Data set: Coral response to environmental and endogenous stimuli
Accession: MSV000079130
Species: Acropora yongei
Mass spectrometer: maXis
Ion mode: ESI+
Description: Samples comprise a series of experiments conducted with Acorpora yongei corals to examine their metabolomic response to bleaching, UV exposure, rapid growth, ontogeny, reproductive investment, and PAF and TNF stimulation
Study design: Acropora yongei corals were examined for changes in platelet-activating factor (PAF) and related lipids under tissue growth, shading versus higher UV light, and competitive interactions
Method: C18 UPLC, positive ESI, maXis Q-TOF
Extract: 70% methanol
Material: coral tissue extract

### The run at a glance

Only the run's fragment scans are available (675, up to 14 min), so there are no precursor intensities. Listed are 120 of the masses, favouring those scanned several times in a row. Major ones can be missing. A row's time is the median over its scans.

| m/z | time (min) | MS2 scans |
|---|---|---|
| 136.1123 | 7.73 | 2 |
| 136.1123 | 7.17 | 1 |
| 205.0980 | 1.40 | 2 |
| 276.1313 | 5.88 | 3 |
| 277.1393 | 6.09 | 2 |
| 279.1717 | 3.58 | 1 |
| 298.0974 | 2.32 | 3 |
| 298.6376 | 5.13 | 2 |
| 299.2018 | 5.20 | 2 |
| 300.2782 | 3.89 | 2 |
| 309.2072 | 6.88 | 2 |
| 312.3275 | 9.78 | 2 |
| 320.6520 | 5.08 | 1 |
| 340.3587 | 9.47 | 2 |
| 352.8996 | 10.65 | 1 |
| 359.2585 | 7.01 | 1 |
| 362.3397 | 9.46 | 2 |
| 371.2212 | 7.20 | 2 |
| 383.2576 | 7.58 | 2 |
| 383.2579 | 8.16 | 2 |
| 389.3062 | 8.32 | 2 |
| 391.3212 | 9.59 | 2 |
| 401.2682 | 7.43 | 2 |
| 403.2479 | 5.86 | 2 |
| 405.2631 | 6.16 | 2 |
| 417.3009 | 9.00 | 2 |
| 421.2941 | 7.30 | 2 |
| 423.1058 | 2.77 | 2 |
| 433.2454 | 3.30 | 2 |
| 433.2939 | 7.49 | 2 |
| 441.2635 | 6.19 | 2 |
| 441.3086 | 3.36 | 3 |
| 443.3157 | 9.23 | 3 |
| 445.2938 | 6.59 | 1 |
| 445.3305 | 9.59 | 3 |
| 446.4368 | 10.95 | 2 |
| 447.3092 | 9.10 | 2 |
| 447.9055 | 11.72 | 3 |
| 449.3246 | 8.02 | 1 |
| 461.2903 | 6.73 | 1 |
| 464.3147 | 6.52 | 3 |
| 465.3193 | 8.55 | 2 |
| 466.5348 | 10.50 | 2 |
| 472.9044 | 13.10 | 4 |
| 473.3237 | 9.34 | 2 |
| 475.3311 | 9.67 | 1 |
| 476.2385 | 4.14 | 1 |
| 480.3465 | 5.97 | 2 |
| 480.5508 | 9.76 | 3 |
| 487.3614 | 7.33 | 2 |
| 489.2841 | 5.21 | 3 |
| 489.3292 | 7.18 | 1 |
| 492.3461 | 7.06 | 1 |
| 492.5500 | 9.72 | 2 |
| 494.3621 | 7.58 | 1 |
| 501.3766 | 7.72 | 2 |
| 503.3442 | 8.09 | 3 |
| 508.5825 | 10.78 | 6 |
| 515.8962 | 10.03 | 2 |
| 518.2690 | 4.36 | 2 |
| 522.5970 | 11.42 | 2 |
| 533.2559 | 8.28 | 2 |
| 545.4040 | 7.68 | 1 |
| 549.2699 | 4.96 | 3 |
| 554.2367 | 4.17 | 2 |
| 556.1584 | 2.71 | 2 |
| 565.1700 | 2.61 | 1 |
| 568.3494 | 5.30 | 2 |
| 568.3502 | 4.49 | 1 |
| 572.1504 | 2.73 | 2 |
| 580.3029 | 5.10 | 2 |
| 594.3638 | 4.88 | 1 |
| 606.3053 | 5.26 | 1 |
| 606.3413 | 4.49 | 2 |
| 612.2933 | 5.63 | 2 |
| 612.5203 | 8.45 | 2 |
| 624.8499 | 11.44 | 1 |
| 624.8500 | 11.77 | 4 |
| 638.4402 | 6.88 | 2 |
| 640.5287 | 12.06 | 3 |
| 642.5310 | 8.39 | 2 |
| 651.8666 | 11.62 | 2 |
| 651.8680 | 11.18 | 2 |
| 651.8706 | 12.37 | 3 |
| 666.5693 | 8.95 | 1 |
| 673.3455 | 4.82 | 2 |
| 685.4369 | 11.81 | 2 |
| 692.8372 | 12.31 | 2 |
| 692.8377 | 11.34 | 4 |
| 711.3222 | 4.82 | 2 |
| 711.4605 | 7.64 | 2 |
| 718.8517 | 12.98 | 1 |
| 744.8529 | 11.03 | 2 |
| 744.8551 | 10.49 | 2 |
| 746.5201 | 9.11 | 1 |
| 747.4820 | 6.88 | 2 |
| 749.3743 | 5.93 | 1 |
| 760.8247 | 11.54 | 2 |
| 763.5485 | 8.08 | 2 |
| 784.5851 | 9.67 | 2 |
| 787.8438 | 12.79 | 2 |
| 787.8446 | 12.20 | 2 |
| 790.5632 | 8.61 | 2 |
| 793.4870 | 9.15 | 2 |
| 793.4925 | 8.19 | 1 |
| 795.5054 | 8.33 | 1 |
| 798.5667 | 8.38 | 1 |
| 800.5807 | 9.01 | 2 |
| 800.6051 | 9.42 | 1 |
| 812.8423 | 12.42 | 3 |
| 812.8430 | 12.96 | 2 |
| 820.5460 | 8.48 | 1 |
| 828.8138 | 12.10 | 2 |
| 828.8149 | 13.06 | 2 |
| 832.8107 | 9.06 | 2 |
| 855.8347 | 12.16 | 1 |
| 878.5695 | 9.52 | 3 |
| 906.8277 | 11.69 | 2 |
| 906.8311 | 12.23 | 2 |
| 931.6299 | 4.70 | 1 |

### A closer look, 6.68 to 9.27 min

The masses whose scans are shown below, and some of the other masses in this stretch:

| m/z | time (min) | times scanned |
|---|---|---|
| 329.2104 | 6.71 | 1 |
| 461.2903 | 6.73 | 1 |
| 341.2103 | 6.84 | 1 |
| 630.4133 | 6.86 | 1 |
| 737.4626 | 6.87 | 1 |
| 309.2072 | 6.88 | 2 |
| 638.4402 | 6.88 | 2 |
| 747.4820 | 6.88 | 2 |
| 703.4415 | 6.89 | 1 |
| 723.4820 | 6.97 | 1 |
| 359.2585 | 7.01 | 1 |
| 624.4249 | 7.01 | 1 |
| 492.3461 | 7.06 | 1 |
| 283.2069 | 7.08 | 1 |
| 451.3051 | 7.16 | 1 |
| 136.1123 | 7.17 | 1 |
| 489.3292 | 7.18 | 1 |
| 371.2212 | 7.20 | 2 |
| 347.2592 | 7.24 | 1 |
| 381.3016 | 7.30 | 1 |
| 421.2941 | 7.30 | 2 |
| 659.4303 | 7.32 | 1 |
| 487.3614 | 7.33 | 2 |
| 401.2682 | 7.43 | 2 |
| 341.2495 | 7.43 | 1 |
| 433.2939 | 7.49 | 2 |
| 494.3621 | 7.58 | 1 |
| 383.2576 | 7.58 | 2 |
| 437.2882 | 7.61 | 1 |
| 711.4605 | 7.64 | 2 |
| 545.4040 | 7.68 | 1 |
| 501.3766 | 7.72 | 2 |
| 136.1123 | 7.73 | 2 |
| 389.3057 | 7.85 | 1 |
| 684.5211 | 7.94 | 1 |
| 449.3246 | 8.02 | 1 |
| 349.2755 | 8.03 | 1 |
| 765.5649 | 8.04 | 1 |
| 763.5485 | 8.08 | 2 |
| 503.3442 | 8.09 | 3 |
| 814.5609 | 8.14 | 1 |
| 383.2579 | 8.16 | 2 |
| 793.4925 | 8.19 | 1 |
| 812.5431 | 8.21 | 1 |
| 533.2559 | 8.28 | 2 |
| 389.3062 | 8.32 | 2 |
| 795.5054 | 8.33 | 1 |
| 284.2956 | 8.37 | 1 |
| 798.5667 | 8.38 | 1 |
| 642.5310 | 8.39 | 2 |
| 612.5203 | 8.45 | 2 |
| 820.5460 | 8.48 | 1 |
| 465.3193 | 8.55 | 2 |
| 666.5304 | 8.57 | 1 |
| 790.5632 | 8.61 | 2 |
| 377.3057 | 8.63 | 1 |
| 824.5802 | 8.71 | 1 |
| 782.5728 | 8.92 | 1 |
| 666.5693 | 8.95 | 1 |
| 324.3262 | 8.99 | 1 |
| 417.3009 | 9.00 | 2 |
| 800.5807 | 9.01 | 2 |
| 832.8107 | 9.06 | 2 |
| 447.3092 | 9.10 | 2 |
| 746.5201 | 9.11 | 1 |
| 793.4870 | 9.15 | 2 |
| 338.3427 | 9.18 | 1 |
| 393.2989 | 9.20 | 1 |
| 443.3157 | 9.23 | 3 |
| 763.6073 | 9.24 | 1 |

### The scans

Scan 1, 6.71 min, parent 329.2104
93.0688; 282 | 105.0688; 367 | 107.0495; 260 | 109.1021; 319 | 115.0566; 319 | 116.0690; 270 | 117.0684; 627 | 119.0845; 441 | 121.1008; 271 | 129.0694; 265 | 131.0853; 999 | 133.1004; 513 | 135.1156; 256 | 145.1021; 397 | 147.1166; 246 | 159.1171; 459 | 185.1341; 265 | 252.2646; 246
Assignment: Ion formula probably C21H29O3+. Confidence 0.84.
Peaks:
185.1341 C14H17+
159.1171 C12H15+
147.1166 C11H15+
145.1021 C11H13+
135.1156 C10H15+
133.1004 C10H13+
131.0853 C10H11+
129.0694 C10H9+
121.1008 C9H13+
119.0845 C9H11+
117.0684 C9H9+
109.1021 C8H13+
107.0495 C7H7O+
105.0688 C8H9+
93.0688 C7H9+

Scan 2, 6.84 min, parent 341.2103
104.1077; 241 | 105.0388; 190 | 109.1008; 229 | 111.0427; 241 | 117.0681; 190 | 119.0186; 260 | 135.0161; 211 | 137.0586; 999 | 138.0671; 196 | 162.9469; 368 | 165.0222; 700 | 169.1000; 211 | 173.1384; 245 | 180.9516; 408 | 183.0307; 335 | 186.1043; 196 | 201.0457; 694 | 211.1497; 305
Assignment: Ion formula probably C22H29O3+. Some main peaks are unassigned, so the spectrum may be mixed.

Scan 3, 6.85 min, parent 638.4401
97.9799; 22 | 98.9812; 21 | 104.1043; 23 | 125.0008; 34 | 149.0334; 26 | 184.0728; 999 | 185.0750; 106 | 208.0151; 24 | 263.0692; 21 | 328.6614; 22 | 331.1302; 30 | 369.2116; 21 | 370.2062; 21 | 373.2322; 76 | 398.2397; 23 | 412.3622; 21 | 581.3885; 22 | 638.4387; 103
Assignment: Tentatively the lipid PC O-24:1;O2 (C32H64NO9P, [M+H]+). Confidence 0.68.
Peaks:
638.4387 C32H65NO9P+ precursor
373.2322 C16H38O7P+
184.0728 C5H15NO4P+

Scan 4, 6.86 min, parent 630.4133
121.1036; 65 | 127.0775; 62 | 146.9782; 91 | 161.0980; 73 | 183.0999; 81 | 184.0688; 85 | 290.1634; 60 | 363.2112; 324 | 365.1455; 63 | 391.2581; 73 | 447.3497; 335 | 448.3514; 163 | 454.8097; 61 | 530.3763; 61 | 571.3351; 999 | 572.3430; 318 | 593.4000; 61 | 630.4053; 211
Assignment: Tentatively the lipid PC 23:0 (C31H62NO8P, [M+Na]+). Another ion of the same compound would help confirm this. Confidence 0.53.
Peaks:
630.4053 C31H62NNaO8P+ precursor
571.3351 C28H53NaO8P+ (loss of C3H9N)
447.3497 C28H47O4+

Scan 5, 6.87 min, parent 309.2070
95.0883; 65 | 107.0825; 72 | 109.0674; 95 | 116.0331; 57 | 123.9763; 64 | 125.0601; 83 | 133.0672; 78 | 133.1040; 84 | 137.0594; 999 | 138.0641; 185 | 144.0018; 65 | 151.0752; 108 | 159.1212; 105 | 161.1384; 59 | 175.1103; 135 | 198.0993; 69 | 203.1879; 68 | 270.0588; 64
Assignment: Ion formula probably C18H29O4+. Confidence 0.86.
Peaks:
175.1103 C12H15O+
151.0752 C9H11O2+
137.0594 C8H9O2+
125.0601 C7H9O2+
Possible structures for C18H28O4 [M+H]+ (probability):
5-O-Methylembelin, CCCCCCCCCCCC1=C(O)C(=O)C=C(OC)C1=O, p=0.10
2-(3,4-dihydroxyphenyl)ethyl decanoate, CCCCCCCCCC(=O)OCCc1ccc(O)c(O)c1, p=0.08
not listed, p=0.82

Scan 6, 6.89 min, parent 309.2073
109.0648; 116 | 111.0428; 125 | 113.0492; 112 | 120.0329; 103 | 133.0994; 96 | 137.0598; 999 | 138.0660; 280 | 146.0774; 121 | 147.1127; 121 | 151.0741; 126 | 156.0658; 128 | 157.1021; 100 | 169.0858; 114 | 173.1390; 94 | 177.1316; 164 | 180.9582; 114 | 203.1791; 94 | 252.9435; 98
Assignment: Ion formula probably C18H29O4+. Confidence 0.68.
Peaks:
203.1791 C15H23+
169.0858 C9H13O3+
157.1021 C12H13+
151.0741 C9H11O2+
137.0598 C8H9O2+
133.0994 C10H13+
111.0428 C6H7O2+
109.0648 C7H9O+

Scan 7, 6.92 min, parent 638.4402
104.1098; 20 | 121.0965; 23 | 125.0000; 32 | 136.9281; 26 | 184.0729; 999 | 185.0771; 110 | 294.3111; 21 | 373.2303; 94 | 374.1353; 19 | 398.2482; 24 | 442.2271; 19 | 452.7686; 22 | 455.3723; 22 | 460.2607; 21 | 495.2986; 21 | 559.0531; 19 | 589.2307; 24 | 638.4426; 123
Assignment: Tentatively the lipid PC O-24:1;O2 (C32H64NO9P, [M+H]+). Confidence 0.69.
Peaks:
638.4426 C32H65NO9P+ precursor
184.0729 C5H15NO4P+

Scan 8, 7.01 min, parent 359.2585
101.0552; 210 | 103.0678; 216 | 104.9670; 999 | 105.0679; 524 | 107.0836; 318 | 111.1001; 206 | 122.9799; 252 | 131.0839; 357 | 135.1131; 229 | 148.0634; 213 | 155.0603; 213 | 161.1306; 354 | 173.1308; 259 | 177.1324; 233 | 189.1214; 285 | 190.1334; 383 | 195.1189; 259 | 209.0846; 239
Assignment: Ion formula probably C23H35O3+. Some main peaks are unassigned, so the spectrum may be mixed.

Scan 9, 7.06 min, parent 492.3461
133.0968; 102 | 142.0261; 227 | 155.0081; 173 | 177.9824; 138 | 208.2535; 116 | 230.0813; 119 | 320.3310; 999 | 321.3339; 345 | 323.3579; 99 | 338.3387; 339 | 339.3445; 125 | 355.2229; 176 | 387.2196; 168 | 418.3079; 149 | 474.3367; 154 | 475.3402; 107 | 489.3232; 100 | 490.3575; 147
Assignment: Ion formula probably C25H51NO6P+. Confidence 0.83.
Peaks:
474.3367 C25H49NO5P+ (loss of H2O)
418.3079 C22H45NO4P+ (loss of C3H6O2)
355.2229 C16H36O6P+
338.3387 C22H44NO+
320.3310 C22H42N+
142.0261 C2H9NO4P+

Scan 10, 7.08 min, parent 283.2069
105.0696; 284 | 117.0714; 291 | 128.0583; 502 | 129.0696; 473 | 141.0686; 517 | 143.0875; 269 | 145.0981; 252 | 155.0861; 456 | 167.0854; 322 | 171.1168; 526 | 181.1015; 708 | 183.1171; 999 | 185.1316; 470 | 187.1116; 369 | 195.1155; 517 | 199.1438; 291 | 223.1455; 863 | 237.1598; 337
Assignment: Ion formula probably C20H27O+. Confidence 0.82.
Peaks:
223.1455 C17H19+ (loss of C3H8O)
195.1155 C15H15+ (loss of C5H12O)
187.1116 C13H15O+ (loss of C7H12)
185.1316 C14H17+ (loss of C6H10O)
183.1171 C14H15+
181.1015 C14H13+
171.1168 C13H15+
167.0854 C13H11+
155.0861 C12H11+
141.0686 C11H9+
129.0696 C10H9+
117.0714 C9H9+
105.0696 C8H9+

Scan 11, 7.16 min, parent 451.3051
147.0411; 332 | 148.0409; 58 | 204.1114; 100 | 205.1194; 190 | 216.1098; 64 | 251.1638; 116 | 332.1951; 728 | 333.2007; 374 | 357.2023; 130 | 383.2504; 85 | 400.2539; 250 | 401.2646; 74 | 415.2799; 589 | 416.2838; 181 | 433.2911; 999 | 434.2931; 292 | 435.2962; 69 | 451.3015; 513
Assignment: Ion C24H44NaO6+, likely [M+Na]+ of C24H44O6; structure open. Confidence 0.77.
Peaks:
451.3015 C24H44NaO6+ precursor
433.2911 C24H42NaO5+ (loss of H2O)
333.2007 C18H30NaO4+
205.1194 C11H18NaO2+
147.0411 C7H8NaO2+

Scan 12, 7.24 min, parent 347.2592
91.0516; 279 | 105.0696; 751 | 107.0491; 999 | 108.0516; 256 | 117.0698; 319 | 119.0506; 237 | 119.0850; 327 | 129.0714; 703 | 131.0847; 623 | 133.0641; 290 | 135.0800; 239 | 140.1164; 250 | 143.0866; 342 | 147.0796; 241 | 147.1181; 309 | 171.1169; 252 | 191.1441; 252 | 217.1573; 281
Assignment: Ion formula probably C22H35O3+. Confidence 0.79.
Peaks:
217.1573 C15H21O+
191.1441 C13H19O+
171.1169 C13H15+
147.1181 C11H15+
147.0796 C10H11O+
143.0866 C11H11+
135.0800 C9H11O+
133.0641 C9H9O+
131.0847 C10H11+
129.0714 C10H9+
119.0850 C9H11+
119.0506 C8H7O+
117.0698 C9H9+
107.0491 C7H7O+
105.0696 C8H9+

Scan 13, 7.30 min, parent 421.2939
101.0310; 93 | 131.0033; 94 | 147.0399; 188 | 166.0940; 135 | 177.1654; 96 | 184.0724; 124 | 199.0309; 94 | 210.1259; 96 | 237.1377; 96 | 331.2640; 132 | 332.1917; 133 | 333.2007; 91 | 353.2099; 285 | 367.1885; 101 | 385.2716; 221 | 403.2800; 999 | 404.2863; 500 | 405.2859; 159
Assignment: Ion formula probably C25H41O5+. Some main peaks are unassigned, so the spectrum may be mixed.

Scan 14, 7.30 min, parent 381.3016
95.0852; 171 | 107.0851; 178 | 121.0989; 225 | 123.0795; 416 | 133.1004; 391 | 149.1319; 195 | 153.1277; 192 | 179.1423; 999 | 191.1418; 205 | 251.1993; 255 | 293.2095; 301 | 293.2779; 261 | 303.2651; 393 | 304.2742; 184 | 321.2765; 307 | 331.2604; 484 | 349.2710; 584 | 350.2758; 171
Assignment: Ion formula probably C23H41O4+. This scan alone may not settle the call. Confidence 0.78.
Peaks:
349.2710 C22H37O3+ (loss of CH4O)
331.2604 C22H35O2+
321.2765 C21H37O2+ (loss of C2H4O2)
303.2651 C21H35O+ (loss of C2H6O3)
293.2095 C18H29O3+ (loss of C5H12O)
251.1993 C16H27O2+
191.1418 C13H19O+
179.1423 C12H19O+
153.1277 C10H17O+
149.1319 C11H17+
133.1004 C10H13+
123.0795 C8H11O+
107.0851 C8H11+
95.0852 C7H11+

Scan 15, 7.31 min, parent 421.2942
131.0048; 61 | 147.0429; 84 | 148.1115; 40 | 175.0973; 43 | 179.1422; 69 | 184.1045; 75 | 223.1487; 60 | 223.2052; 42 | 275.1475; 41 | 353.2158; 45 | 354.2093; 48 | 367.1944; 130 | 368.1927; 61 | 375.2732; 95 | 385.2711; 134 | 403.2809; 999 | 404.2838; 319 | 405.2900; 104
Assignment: Ion formula probably C25H41O5+. Confidence 0.60.
Peaks:
403.2809 C25H39O4+ (loss of H2O)
385.2711 C25H37O3+ (loss of 2 H2O)
223.2052 C15H27O+
223.1487 C17H19+
179.1422 C12H19O+
175.0973 C8H15O4+
147.0429 C9H7O2+

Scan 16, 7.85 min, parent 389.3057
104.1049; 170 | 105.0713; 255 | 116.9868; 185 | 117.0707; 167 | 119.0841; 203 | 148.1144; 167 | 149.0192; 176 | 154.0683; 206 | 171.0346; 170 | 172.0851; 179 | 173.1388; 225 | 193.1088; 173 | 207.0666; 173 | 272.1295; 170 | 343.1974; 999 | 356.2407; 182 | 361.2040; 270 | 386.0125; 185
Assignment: Ion formula probably C25H41O3+. Another ion of the same compound would help confirm this. Some main peaks are unassigned, so the spectrum may be mixed.

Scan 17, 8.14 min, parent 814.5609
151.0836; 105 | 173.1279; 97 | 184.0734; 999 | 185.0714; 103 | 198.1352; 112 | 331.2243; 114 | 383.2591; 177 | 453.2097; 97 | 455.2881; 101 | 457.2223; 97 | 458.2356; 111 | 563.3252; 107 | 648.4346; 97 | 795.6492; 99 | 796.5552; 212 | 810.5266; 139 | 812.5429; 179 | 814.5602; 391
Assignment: Ion C44H81NO10P+, likely [M+H]+ of C44H80NO10P; structure open. Confidence 0.75.
Peaks:
814.5602 C44H81NO10P+ precursor
796.5552 C44H79NO9P+ (loss of H2O)
457.2223 C19H38O10P+
331.2243 C21H31O3+

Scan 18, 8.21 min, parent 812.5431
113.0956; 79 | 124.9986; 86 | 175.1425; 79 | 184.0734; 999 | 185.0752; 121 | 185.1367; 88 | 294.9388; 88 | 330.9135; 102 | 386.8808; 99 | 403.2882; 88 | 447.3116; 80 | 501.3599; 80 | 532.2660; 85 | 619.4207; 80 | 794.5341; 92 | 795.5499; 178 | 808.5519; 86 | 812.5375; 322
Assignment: Ion C44H79NO10P+, likely [M+H]+ of C44H78NO10P; structure open. Confidence 0.75.
Peaks:
812.5375 C44H79NO10P+ precursor
794.5341 C44H77NO9P+ (loss of H2O)
532.2660 C25H43NO9P+
447.3116 C27H43O5+
184.0734 C5H15NO4P+
124.9986 C2H6O4P+
113.0956 C7H13O+

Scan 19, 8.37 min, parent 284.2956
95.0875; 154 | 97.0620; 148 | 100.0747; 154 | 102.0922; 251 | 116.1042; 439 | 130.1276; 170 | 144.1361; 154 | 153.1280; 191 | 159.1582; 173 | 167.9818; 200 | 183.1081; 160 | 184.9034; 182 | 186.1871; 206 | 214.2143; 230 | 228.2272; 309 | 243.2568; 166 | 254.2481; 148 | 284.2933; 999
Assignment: Ion C18H38NO+, likely [M+H]+ of C18H37NO; structure open.

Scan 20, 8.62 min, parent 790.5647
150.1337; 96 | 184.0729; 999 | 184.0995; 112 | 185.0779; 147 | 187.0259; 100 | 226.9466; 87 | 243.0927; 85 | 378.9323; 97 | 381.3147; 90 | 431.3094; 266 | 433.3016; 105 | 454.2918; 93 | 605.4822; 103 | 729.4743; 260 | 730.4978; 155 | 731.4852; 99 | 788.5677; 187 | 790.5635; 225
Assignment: Tentatively the lipid PC 34:2;O2 (C42H80NO10P, [M+H]+). This scan alone may not settle the call. Confidence 0.63.
Peaks:
790.5635 C42H81NO10P+ precursor
731.4852 C39H72O10P+ (loss of C3H9N)
730.4978 C39H73NO9P+ (loss of C3H8O)
605.4822 C37H65O6+
454.2918 C21H45NO7P+
184.0729 C5H15NO4P+

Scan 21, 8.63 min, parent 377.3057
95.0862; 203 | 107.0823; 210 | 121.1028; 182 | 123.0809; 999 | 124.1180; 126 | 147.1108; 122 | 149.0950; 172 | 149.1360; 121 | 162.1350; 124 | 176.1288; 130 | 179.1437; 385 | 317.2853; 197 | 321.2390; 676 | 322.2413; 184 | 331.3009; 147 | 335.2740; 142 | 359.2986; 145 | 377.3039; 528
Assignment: Ion formula probably C24H41O3+. Confidence 0.87.
Peaks:
377.3039 C24H41O3+ precursor
331.3009 C23H39O+ (loss of CH2O2)
321.2390 C20H33O3+ (loss of C4H8)
317.2853 C22H37O+ (loss of C2H4O2)
179.1437 C12H19O+
149.0950 C10H13O+
123.0809 C8H11O+
121.1028 C9H13+
95.0862 C7H11+

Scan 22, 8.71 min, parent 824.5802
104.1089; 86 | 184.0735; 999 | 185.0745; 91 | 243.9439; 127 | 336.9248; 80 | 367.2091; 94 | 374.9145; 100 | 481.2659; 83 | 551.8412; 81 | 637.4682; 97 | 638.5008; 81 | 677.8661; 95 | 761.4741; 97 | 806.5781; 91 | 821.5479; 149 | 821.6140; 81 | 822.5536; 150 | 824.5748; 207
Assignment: Ion C46H83NO9P+, likely [M+H]+ of C46H82NO9P; structure open. Confidence 0.75. Likely class: Glycerophospholipids.
Peaks:
824.5748 C46H83NO9P+ precursor
806.5781 C46H81NO8P+ (loss of H2O)

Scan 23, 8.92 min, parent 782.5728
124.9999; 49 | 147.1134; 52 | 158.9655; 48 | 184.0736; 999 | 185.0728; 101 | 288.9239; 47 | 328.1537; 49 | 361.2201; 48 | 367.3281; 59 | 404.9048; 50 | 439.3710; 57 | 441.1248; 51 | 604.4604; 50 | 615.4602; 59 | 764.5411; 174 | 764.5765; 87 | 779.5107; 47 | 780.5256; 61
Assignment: [M+H]+ of PC 36:4, C44H80NO8P. Confidence 1.00.
Peaks:
124.9999 C2H6O4P+

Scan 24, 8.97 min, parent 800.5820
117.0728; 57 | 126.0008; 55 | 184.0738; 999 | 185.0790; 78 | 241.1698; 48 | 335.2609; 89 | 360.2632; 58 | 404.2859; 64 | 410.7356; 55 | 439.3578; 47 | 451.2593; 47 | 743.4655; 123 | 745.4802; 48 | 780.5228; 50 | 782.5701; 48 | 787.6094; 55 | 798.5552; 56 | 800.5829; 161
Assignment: Tentatively the lipid PC 36:3;O (C44H82NO9P, [M+H]+). Confidence 0.58.
Peaks:
800.5829 C44H83NO9P+ precursor
782.5701 C44H81NO8P+ (loss of H2O)
360.2632 C19H39NO3P+

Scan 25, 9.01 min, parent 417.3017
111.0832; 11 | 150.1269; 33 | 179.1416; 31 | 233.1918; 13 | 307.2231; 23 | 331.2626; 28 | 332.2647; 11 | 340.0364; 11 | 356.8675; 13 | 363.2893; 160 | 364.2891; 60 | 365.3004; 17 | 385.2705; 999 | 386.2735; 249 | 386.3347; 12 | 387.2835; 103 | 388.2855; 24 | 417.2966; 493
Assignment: Ion C24H42NaO4+, likely [M+Na]+ of C24H42O4; structure open. Confidence 0.84.
Peaks:
417.2966 C24H42NaO4+ precursor
387.2835 C23H40NaO3+ (loss of CH2O)
385.2705 C23H38NaO3+ (loss of CH4O)

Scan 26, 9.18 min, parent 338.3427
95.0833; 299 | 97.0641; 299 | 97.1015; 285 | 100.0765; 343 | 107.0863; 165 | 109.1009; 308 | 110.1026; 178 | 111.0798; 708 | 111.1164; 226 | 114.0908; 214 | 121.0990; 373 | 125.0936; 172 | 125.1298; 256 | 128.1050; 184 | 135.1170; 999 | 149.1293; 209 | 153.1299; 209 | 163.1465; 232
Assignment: Composition C22H44NO+; not identified further. Confidence 0.91.
Peaks:
163.1465 C12H19+
135.1170 C10H15+
114.0908 C6H12NO+
111.1164 C8H15+
111.0798 C7H11O+
109.1009 C8H13+
107.0863 C8H11+
100.0765 C5H10NO+
97.1015 C7H13+
97.0641 C6H9O+

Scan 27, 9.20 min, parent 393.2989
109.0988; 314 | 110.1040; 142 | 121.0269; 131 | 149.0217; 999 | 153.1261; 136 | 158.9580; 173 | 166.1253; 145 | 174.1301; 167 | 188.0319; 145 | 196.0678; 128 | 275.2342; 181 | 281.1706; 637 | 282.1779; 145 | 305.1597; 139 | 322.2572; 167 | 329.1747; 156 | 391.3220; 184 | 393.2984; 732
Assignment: Tentatively Di(2-ethylhexyl) adipate, CCCCC(CC)COC(=O)CCCCC(=O)OCC(CC)CCCC (C22H42O4, [M+Na]+). Confidence 0.60. Likely class: Fatty Acyls. This scan alone may not settle the call.
Peaks:
393.2984 C22H42NaO4+ precursor
281.1706 C14H26NaO4+
Possible structures for C22H42O4 [M+Na]+ (probability):
Di(2-ethylhexyl) adipate, CCCCC(CC)COC(=O)CCCCC(=O)OCC(CC)CCCC, p=0.60
Dioctyl adipate, CCCCCCCCOC(=O)CCCCC(=O)OCCCCCCCC, p=0.13
bis(6-methylheptyl) hexanedioate, CC(C)CCCCCOC(=O)CCCCC(=O)OCCCCCC(C)C, p=0.03
not listed, p=0.24

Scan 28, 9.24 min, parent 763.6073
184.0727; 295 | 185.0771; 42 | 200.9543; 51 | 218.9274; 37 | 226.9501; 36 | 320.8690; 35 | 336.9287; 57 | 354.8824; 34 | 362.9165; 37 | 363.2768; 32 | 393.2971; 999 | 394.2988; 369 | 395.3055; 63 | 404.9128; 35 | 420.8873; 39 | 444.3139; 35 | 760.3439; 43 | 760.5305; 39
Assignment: Appears at about the same time as scan 27, and the two masses fit one molecule, C22H42O4, as [M+Na]+ there and [2M+Na]+ here. That would make the ion C44H84NaO8+.

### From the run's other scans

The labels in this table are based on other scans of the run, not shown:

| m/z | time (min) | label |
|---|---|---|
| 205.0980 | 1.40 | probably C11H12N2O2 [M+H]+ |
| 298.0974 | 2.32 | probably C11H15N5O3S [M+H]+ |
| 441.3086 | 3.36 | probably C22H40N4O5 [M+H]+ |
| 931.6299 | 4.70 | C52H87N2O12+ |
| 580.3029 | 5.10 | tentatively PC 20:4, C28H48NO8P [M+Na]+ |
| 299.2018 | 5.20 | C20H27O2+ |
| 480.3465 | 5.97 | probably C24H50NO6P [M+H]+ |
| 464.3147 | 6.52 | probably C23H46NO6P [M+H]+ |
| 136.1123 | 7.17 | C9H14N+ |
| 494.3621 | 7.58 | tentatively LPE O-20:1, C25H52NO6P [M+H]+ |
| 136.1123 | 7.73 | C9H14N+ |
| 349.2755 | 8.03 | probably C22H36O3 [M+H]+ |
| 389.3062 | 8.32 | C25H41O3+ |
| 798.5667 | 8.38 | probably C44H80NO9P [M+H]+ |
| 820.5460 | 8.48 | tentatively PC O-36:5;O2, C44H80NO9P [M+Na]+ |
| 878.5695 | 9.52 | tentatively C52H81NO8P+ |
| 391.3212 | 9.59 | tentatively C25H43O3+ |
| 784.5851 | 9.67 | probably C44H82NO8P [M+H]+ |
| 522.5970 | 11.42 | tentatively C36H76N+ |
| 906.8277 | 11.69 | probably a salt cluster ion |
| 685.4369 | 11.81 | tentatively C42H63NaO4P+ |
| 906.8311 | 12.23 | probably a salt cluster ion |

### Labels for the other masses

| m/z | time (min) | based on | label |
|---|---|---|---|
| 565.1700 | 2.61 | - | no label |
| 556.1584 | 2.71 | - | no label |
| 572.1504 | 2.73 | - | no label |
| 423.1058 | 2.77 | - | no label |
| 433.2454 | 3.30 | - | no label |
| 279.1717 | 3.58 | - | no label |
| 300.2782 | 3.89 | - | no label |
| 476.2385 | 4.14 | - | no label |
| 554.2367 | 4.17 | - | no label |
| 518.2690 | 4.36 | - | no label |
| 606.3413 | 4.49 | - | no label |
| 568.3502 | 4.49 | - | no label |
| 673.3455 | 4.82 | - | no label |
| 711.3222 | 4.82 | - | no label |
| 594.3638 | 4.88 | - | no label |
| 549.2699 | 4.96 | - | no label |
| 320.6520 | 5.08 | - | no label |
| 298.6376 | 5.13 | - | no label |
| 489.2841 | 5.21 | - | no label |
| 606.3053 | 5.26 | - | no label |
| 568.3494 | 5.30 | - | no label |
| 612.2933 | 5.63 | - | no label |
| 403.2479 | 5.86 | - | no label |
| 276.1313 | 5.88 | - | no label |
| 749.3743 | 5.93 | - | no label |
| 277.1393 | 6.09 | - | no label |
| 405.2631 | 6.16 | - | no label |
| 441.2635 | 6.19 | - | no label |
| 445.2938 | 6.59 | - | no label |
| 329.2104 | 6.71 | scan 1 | tentatively C21H29O3+ |
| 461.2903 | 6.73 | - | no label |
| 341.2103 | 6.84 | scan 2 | tentatively C22H29O3+ (the spectrum may be mixed) |
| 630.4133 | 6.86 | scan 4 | tentatively PC 23:0, C31H62NO8P [M+Na]+ |
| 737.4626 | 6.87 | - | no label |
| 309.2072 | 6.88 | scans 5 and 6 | tentatively C18H29O4+ |
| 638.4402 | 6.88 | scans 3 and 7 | tentatively PC O-24:1;O2, C32H64NO9P [M+H]+ |
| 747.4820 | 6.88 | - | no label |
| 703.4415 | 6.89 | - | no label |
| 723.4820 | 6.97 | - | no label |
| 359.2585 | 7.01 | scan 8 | tentatively C23H35O3+ (the spectrum may be mixed) |
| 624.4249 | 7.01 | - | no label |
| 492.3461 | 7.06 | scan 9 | tentatively C25H51NO6P+ |
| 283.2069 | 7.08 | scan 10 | tentatively C20H27O+ |
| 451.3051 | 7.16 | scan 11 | probably C24H44O6 [M+Na]+ |
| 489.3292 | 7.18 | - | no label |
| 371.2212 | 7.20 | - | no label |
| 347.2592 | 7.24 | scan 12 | tentatively C22H35O3+ |
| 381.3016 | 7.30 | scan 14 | tentatively C23H41O4+ |
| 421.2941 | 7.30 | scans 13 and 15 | tentatively C25H41O5+ (the spectrum may be mixed) |
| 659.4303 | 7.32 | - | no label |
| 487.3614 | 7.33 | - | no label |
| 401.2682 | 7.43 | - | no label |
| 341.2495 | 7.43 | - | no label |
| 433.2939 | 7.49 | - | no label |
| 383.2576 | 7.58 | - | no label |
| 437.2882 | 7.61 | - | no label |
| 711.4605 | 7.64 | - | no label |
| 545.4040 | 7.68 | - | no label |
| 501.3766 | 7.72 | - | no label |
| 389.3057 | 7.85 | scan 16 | tentatively C25H41O3+ (the spectrum may be mixed) |
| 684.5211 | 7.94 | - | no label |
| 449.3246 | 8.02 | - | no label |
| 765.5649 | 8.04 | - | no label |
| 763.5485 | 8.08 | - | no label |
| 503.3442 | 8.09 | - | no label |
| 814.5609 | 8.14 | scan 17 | probably C44H80NO10P [M+H]+ |
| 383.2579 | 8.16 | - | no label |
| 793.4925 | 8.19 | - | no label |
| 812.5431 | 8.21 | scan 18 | probably C44H78NO10P [M+H]+ |
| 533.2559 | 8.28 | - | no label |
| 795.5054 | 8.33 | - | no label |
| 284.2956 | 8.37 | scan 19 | probably C18H37NO [M+H]+ |
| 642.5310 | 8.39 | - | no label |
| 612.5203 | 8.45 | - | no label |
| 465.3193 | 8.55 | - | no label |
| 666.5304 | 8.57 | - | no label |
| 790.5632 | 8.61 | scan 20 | tentatively PC 34:2;O2, C42H80NO10P [M+H]+ |
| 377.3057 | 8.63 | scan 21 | tentatively C24H41O3+ |
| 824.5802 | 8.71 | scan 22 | probably C46H82NO9P [M+H]+ |
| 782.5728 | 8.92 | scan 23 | PC 36:4, C44H80NO8P [M+H]+ |
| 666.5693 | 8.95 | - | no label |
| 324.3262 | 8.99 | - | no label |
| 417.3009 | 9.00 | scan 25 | probably C24H42O4 [M+Na]+ |
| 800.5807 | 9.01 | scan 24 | tentatively PC 36:3;O, C44H82NO9P [M+H]+ |
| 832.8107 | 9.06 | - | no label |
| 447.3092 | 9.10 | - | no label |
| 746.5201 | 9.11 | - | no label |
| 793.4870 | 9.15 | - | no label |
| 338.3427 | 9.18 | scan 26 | C22H44NO+ |
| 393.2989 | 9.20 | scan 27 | tentatively Di(2-ethylhexyl) adipate, C22H42O4 [M+Na]+, usually a lab contaminant |
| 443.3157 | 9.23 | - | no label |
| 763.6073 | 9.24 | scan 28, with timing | probably [2M+Na]+ of the molecule that gives 393.2989 (tentatively Di(2-ethylhexyl) adipate), usually a lab contaminant |
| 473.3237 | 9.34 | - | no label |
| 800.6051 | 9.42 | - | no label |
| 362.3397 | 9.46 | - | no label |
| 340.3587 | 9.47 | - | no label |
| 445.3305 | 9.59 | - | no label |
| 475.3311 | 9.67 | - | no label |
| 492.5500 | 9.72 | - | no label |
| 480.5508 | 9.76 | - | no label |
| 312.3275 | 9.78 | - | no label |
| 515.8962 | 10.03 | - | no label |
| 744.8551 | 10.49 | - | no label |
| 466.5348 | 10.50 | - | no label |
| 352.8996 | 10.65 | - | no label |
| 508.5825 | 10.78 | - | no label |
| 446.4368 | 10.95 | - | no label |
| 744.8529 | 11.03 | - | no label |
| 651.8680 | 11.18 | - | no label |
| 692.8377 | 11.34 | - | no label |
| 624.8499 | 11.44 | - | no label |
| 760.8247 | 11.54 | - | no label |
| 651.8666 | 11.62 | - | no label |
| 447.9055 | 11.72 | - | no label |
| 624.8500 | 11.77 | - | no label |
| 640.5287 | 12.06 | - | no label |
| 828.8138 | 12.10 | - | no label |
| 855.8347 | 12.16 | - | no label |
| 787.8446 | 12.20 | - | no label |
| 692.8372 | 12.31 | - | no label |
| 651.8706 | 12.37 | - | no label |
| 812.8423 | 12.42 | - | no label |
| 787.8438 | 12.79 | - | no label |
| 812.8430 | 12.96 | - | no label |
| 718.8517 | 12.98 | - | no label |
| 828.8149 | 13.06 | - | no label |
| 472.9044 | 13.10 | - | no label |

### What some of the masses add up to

- At 9.20 min, 2 masses probably come from one molecule, tentatively Di(2-ethylhexyl) adipate (C22H42O4), usually a lab contaminant: 393.2989 [M+Na]+ and 763.6073 [2M+Na]+.